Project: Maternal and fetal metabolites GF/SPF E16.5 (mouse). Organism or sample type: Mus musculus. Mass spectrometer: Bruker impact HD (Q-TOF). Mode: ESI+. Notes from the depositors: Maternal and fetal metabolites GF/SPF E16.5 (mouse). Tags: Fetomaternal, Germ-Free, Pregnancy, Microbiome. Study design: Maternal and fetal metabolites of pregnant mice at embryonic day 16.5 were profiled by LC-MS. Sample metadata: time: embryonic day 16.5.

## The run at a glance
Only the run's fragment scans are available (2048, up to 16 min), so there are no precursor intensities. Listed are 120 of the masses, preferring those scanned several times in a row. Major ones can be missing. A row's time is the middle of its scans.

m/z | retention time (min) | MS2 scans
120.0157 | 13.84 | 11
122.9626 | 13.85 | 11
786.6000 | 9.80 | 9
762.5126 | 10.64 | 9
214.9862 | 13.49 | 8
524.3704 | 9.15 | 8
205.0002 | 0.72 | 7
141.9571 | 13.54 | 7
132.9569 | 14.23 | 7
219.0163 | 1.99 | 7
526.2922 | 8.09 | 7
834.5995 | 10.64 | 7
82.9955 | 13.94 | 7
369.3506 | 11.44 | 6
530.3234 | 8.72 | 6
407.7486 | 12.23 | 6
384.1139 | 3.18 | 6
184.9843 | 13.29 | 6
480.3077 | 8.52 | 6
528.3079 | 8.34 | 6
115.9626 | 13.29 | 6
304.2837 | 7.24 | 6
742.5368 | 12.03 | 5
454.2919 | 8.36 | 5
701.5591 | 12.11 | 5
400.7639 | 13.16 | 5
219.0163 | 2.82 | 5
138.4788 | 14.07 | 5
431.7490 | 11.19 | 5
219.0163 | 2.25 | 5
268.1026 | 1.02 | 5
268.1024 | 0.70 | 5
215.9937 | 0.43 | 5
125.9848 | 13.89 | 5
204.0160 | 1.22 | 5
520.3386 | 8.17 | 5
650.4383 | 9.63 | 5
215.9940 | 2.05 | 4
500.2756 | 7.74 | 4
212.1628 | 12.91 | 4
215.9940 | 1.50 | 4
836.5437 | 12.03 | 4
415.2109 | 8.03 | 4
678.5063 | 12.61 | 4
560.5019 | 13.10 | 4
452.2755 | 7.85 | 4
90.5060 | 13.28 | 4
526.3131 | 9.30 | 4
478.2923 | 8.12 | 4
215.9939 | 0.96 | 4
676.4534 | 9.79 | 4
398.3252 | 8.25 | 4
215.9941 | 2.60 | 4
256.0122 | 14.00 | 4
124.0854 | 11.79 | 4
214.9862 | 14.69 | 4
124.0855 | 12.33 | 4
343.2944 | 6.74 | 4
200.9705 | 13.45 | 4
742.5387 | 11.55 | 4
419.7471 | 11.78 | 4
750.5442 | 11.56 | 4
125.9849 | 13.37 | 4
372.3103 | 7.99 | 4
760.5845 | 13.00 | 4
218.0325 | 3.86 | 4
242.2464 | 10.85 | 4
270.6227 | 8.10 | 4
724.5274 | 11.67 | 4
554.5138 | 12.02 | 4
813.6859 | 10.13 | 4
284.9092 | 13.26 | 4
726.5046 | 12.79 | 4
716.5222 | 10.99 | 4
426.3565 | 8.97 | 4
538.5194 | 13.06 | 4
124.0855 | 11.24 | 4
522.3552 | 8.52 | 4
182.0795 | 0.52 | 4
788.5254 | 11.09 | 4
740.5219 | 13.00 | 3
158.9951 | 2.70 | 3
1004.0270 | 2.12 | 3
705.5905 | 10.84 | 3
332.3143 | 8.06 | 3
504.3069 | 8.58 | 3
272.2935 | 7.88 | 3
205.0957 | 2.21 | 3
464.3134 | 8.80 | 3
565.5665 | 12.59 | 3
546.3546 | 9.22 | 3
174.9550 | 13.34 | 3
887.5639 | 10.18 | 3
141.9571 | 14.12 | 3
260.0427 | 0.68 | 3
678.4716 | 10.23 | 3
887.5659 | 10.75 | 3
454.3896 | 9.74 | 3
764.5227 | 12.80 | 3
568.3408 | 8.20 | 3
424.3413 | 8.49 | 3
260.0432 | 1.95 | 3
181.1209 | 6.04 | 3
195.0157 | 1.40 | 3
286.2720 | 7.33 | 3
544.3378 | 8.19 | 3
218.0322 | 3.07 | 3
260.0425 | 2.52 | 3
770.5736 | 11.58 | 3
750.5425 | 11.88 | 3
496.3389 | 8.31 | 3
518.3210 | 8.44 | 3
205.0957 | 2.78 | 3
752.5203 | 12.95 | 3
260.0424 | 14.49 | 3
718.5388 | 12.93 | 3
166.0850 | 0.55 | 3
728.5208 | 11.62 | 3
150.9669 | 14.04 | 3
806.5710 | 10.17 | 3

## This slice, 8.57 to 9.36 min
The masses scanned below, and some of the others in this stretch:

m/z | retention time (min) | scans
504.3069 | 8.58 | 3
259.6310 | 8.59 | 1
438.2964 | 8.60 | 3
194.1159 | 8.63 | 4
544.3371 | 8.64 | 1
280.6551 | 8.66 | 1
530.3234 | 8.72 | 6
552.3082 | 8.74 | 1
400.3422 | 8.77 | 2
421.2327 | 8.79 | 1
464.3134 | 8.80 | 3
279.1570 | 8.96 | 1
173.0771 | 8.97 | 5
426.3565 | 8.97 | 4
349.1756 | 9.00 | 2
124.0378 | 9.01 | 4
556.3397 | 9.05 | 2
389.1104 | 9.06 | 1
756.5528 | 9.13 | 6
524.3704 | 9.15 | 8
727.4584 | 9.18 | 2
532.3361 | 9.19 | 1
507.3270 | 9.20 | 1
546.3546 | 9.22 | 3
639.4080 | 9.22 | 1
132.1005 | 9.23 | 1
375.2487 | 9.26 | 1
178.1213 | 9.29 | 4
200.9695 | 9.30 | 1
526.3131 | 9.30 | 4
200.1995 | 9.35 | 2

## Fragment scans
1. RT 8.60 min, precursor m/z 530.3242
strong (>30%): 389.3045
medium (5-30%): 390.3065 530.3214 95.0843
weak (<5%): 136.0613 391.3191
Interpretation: LPE 22:4, C27H48NO7P, [M+H]+; lysophosphatidylethanolamine by its class-specific fragments.
Peak formulas, by exact mass:
  95.0843 C7H11+
  389.3045 C25H41O3+ (loss of C2H8NO4P)
  391.3191 C25H43O3+ (loss of C2H6NO4P)
  530.3214 C27H49NO7P+ (precursor)

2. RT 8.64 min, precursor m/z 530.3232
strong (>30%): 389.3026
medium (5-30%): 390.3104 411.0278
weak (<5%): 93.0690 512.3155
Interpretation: Level 3: LPE 22:4 | C27H48NO7P | [M+H]+. Double-bond position and branching are not determined.
Peak formulas, by exact mass:
  93.0690 C7H9+
  389.3026 C25H41O3+ (loss of C2H8NO4P)
  390.3104 C21H45NO3P+ (loss of C6H4O4)
  512.3155 C27H47NO6P+ (loss of H2O)

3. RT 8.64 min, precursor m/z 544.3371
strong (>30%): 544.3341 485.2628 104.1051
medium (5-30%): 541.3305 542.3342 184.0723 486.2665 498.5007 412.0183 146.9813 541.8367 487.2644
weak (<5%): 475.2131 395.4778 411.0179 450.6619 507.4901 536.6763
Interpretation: Probably LPC 18:1, C26H52NO7P, as [M+Na]+.

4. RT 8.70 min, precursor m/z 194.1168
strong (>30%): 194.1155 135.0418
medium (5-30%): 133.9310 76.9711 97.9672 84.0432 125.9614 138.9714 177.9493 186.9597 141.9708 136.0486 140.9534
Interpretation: Tentative composition C11H16NO2+. This scan alone may not settle the call.

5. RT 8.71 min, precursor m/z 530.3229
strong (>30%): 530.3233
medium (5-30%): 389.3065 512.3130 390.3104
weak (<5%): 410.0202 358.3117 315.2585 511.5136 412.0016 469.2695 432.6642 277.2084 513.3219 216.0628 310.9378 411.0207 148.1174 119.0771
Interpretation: Level 3: LPE 22:4 | C27H48NO7P | [M+H]+.
Peak formulas, by exact mass:
  216.0628 C5H15NO6P+
  358.3117 C24H40NO+ (loss of C3H9O6P)
  389.3065 C25H41O3+ (loss of C2H8NO4P)
  469.2695 C25H42O6P+ (loss of C2H7NO)
  512.3130 C27H47NO6P+ (loss of H2O)
  530.3233 C27H49NO7P+ (precursor)

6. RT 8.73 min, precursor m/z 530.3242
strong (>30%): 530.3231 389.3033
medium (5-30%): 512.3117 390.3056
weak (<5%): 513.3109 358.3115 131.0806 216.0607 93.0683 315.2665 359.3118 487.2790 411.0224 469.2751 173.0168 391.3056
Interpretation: Lipid LPE 22:4 (C27H48NO7P, [M+H]+); chains and positions are not fixed. Confidence 0.94.
Peak formulas, by exact mass:
  315.2665 C22H35O+
  358.3115 C24H40NO+ (loss of C3H9O6P)
  359.3118 C21H43O4+ (loss of C6H6NO3P)
  389.3033 C25H41O3+ (loss of C2H8NO4P)
  487.2790 C25H44O7P+ (loss of C2H5N)
  512.3117 C27H47NO6P+ (loss of H2O)
  530.3231 C27H49NO7P+ (precursor)

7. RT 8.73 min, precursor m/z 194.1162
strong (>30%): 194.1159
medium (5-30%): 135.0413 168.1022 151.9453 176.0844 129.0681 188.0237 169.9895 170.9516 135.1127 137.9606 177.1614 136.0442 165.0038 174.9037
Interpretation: Tentative composition C11H16NO2+. This scan alone may not settle the call.

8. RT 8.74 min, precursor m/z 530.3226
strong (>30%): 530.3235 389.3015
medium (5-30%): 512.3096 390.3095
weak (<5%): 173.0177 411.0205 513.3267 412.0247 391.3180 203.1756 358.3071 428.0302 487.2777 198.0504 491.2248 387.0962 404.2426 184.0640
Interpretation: A weak lead: LPE 22:4, C27H48NO7P, [M+H]+. Confidence 0.70.
Peak formulas, by exact mass:
  389.3015 C25H41O3+ (loss of C2H8NO4P)
  390.3095 C21H45NO3P+ (loss of C6H4O4)
  391.3180 C25H43O3+ (loss of C2H6NO4P)
  487.2777 C25H44O7P+ (loss of C2H5N)
  512.3096 C27H47NO6P+ (loss of H2O)
  530.3235 C27H49NO7P+ (precursor)

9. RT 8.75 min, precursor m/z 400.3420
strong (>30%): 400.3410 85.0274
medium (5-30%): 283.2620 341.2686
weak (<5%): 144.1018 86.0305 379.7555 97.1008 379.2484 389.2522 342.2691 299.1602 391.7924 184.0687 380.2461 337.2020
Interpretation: acylcarnitine; CAR 16:0; C23H45NO4; [M+H]+.
Peak formulas, by exact mass:
  85.0274 C4H5O2+
  97.1008 C7H13+
  144.1018 C7H14NO2+
  283.2620 C18H35O2+ (loss of C5H11NO2)
  341.2686 C20H37O4+ (loss of C3H9N)
  400.3410 C23H46NO4+ (precursor)

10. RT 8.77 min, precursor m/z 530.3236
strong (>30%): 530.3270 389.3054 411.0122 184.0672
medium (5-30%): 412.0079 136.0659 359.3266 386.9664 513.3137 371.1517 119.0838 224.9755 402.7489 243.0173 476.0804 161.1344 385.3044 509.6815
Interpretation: Lipid: LPE 22:4 (C27H48NO7P, [M+H]+).
Peak formulas, by exact mass:
  389.3054 C25H41O3+ (loss of C2H8NO4P)
  530.3270 C27H49NO7P+ (precursor)

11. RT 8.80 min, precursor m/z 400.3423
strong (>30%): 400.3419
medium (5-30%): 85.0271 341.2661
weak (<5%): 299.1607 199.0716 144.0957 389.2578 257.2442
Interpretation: Ion formula C23H46NO4+; adduct and structure open. Confidence 0.98. Likely class: Fatty Acyls. This scan alone may not settle the call.
Peak formulas, by exact mass:
  85.0271 C4H5O2+
  341.2661 C20H37O4+ (loss of C3H9N)
  400.3419 C23H46NO4+ (precursor)

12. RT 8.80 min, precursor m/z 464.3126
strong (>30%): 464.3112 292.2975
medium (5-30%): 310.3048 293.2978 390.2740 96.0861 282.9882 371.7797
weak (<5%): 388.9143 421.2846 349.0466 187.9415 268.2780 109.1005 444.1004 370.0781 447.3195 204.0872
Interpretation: Tentative composition C23H47NO6P+.

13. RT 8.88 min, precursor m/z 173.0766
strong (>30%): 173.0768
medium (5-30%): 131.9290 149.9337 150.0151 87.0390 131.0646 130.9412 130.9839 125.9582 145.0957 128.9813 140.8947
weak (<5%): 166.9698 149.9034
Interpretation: Precursor loses C2H2O to 131.0646.

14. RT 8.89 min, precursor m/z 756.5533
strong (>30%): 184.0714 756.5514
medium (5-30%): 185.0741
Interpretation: phosphatidylcholine; PC 34:3; C42H78NO8P; [M+H]+. Sum composition; the individual chains are not resolved.
Peak formulas, by exact mass:
  184.0714 C5H15NO4P+
  756.5514 C42H79NO8P+ (precursor)

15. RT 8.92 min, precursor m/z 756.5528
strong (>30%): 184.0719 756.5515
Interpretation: Fragments are those of a phosphatidylcholine. Mass fits PC 34:3, C42H78NO8P, as [M+H]+.
Peak formulas, by exact mass:
  184.0719 C5H15NO4P+
  756.5515 C42H79NO8P+ (precursor)

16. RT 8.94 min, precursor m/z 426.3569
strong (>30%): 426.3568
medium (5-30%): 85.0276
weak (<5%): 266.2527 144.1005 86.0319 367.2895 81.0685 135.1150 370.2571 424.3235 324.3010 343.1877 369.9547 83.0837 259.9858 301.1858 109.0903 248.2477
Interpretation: Ion formula C25H48NO4+; adduct and structure open. Confidence 0.99. Likely class: Fatty Acyls.
Peak formulas, by exact mass:
  81.0685 C6H9+
  85.0276 C4H5O2+
  144.1005 C7H14NO2+
  426.3568 C25H48NO4+ (precursor)

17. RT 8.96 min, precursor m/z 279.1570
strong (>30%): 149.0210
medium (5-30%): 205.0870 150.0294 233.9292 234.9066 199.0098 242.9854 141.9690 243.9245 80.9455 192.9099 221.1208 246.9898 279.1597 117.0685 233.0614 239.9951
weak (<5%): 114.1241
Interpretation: Ion formula C16H23O4+; adduct and structure open. This scan alone may not settle the call. Some main peaks are unassigned, so the spectrum may be mixed.

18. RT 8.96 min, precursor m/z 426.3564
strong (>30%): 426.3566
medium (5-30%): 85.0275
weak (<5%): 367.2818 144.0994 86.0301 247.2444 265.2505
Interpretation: Ion formula C25H48NO4+; adduct and structure open. Confidence 1.00. Likely class: Fatty Acyls.
Peak formulas, by exact mass:
  85.0275 C4H5O2+
  265.2505 C18H33O+ (loss of C7H15NO3)
  367.2818 C22H39O4+ (loss of C3H9N)
  426.3566 C25H48NO4+ (precursor)

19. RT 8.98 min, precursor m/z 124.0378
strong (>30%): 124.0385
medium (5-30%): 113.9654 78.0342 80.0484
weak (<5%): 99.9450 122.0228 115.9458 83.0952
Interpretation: Precursor loses CO2 to 80.0484.

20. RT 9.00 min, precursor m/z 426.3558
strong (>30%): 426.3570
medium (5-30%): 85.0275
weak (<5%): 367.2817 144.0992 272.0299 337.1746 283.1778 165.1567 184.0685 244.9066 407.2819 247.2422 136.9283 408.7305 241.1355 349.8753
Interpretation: Ion formula C25H48NO4+; adduct and structure open. This scan alone may not settle the call. Confidence 0.97.
Peak formulas, by exact mass:
  85.0275 C4H5O2+
  247.2422 C18H31+ (loss of C7H17NO4)
  367.2817 C22H39O4+ (loss of C3H9N)
  426.3570 C25H48NO4+ (precursor)

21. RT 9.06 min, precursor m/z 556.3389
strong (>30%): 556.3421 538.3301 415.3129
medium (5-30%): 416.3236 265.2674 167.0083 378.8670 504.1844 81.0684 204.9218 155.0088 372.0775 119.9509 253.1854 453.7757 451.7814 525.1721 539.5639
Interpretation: Tentative composition C29H51NO7P+. Some main peaks are unassigned, so the spectrum may be mixed.

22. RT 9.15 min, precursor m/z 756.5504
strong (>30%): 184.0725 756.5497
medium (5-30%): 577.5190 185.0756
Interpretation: [M+H]+ of PC 34:3, C42H78NO8P (rule-based lipid annotation).
Peak formulas, by exact mass:
  184.0725 C5H15NO4P+
  577.5190 C37H69O4+ (loss of C5H10NO4P)
  756.5497 C42H79NO8P+ (precursor)

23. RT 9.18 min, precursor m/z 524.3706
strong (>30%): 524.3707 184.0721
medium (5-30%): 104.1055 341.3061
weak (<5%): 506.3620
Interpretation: LPC 18:0, C26H54NO7P, [M+H]+; lysophosphatidylcholine by its class-specific fragments.
Peak formulas, by exact mass:
  104.1055 C5H14NO+
  184.0721 C5H15NO4P+
  506.3620 C26H53NO6P+ (loss of H2O)
  524.3707 C26H55NO7P+ (precursor)

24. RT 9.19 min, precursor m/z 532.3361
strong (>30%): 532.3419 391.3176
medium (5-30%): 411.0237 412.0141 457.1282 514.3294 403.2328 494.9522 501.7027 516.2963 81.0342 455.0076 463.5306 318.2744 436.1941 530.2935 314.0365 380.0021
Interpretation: Tentative composition C27H51NO7P+. This scan alone may not settle the call.

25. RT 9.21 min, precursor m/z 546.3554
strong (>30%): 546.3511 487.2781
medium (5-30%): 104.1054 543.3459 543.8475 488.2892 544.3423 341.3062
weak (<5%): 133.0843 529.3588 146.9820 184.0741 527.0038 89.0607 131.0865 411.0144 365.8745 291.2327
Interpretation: Comes out with scan 23, and together they fit one molecule, C26H54NO7P, as [M+H]+ there and [M+Na]+ here. Probably LPC 18:0, C26H54NO7P, as [M+Na]+. Confidence 0.82.
Peak formulas, by exact mass:
  146.9820 C2H5NaO4P+
  291.2327 C19H31O2+
  487.2781 C23H45NaO7P+ (loss of C3H9N)
  546.3511 C26H54NNaO7P+ (precursor)

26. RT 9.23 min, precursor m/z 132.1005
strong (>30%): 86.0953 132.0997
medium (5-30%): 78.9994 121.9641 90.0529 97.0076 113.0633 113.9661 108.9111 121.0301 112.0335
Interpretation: Precursor loses C3H6 to 90.0529, CH2O2 to 86.0953.

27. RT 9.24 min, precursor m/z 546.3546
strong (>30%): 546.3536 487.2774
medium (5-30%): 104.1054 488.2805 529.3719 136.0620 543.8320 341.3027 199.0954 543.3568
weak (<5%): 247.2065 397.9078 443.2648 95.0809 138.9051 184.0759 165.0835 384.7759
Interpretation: Elutes with scan 23, and together they fit one molecule, C26H54NO7P, as [M+H]+ there and [M+Na]+ here. Probably LPC 18:0, C26H54NO7P, as [M+Na]+.

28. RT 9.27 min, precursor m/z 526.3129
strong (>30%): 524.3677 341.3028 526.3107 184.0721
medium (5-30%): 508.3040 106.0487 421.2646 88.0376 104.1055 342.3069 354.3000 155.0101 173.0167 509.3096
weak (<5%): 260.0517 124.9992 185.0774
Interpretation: Ion formula C24H49NO9P+; adduct and structure open. Confidence 1.00. Likely class: Glycerophospholipids.
Peak formulas, by exact mass:
  104.1055 C5H14NO+
  106.0487 C3H8NO3+
  124.9992 C2H6O4P+
  155.0101 C3H8O5P+
  184.0721 C5H15NO4P+
  260.0517 C6H15NO8P+
  341.3028 C21H41O3+ (loss of C3H8NO6P)
  354.3000 C21H40NO3+ (loss of C3H9O6P)
  508.3040 C24H47NO8P+ (loss of H2O)
  526.3107 C24H49NO9P+ (precursor)

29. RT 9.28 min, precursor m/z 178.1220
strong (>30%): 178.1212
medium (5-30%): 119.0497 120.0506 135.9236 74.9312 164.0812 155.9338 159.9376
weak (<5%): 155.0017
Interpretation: Tentative composition C11H16NO+. This scan alone may not settle the call.

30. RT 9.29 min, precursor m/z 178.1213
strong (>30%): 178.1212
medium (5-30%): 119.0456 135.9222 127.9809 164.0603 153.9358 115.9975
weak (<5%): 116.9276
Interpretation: Tentative composition C11H16NO+. This scan alone may not settle the call.

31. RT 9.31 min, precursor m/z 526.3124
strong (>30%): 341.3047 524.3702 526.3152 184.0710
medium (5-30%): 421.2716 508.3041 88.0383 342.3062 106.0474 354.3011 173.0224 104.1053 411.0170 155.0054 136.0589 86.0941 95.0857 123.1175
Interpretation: Probably LPS 18:0, C24H48NO9P, as [M+H]+. Confidence 0.86.
Peak formulas, by exact mass:
  88.0383 C3H6NO2+
  95.0857 C7H11+
  123.1175 C9H15+
  136.0589 C4H10NO4+
  341.3047 C21H41O3+ (loss of C3H8NO6P)
  354.3011 C21H40NO3+ (loss of C3H9O6P)
  421.2716 C21H42O6P+ (loss of C3H7NO3)
  508.3041 C24H47NO8P+ (loss of H2O)
  526.3152 C24H49NO9P+ (precursor)

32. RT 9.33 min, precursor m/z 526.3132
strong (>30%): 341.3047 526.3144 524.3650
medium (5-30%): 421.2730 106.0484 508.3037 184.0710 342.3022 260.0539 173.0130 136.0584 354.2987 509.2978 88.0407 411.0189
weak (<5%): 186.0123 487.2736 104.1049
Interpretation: Probably LPS 18:0, C24H48NO9P, as [M+H]+. Confidence 0.90.
Peak formulas, by exact mass:
  106.0484 C3H8NO3+
  341.3047 C21H41O3+ (loss of C3H8NO6P)
  354.2987 C21H40NO3+ (loss of C3H9O6P)
  421.2730 C21H42O6P+ (loss of C3H7NO3)
  508.3037 C24H47NO8P+ (loss of H2O)
  526.3144 C24H49NO9P+ (precursor)

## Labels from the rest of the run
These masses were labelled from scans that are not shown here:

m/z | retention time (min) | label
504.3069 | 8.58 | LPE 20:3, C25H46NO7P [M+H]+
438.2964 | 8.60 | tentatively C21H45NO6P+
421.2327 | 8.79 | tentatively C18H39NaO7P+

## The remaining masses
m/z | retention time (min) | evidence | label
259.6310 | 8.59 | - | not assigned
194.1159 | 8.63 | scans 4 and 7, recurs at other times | tentatively C11H16NO2+ (perhaps background, or a peak's tail)
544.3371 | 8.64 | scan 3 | likely LPC 18:1, C26H52NO7P [M+Na]+
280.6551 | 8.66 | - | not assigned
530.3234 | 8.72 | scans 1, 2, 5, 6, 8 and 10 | LPE 22:4, C27H48NO7P [M+H]+
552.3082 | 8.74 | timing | probably [M+Na]+ of the molecule that gives 530.3234 (LPE 22:4)
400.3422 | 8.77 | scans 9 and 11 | CAR 16:0, C23H45NO4 [M+H]+
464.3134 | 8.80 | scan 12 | tentatively C23H47NO6P+
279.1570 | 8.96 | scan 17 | probably C16H23O4+ (the spectrum may be mixed)
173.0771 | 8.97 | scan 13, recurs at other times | not assigned (perhaps background, or a peak's tail)
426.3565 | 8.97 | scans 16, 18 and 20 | C25H48NO4+
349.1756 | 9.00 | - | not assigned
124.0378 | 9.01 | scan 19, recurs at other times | not assigned (perhaps background, or a peak's tail)
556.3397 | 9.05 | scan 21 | tentatively C29H51NO7P+ (the spectrum may be mixed)
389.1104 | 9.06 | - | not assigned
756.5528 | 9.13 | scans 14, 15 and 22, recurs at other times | PC 34:3, C42H78NO8P [M+H]+ (perhaps background, or a peak's tail)
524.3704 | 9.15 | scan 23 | LPC 18:0, C26H54NO7P [M+H]+
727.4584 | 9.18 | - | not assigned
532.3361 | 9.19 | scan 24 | tentatively C27H51NO7P+
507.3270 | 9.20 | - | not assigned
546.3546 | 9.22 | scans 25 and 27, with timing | probably [M+Na]+ of the molecule that gives 524.3704 (LPC 18:0)
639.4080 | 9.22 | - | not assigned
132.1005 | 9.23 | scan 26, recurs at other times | not assigned (perhaps background, or a peak's tail)
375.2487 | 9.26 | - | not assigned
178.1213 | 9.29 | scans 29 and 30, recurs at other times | tentatively C11H16NO+ (perhaps background, or a peak's tail)
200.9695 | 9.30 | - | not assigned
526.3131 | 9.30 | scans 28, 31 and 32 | likely LPS 18:0, C24H48NO9P [M+H]+
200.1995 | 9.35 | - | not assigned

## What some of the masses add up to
- At 8.72 min, 2 masses probably come from one molecule, LPE 22:4 (C27H48NO7P): 530.3234 [M+H]+ and 552.3082 [M+Na]+.
- At 9.15 min, 2 masses probably come from one molecule, LPC 18:0 (C26H54NO7P): 524.3704 [M+H]+ and 546.3546 [M+Na]+.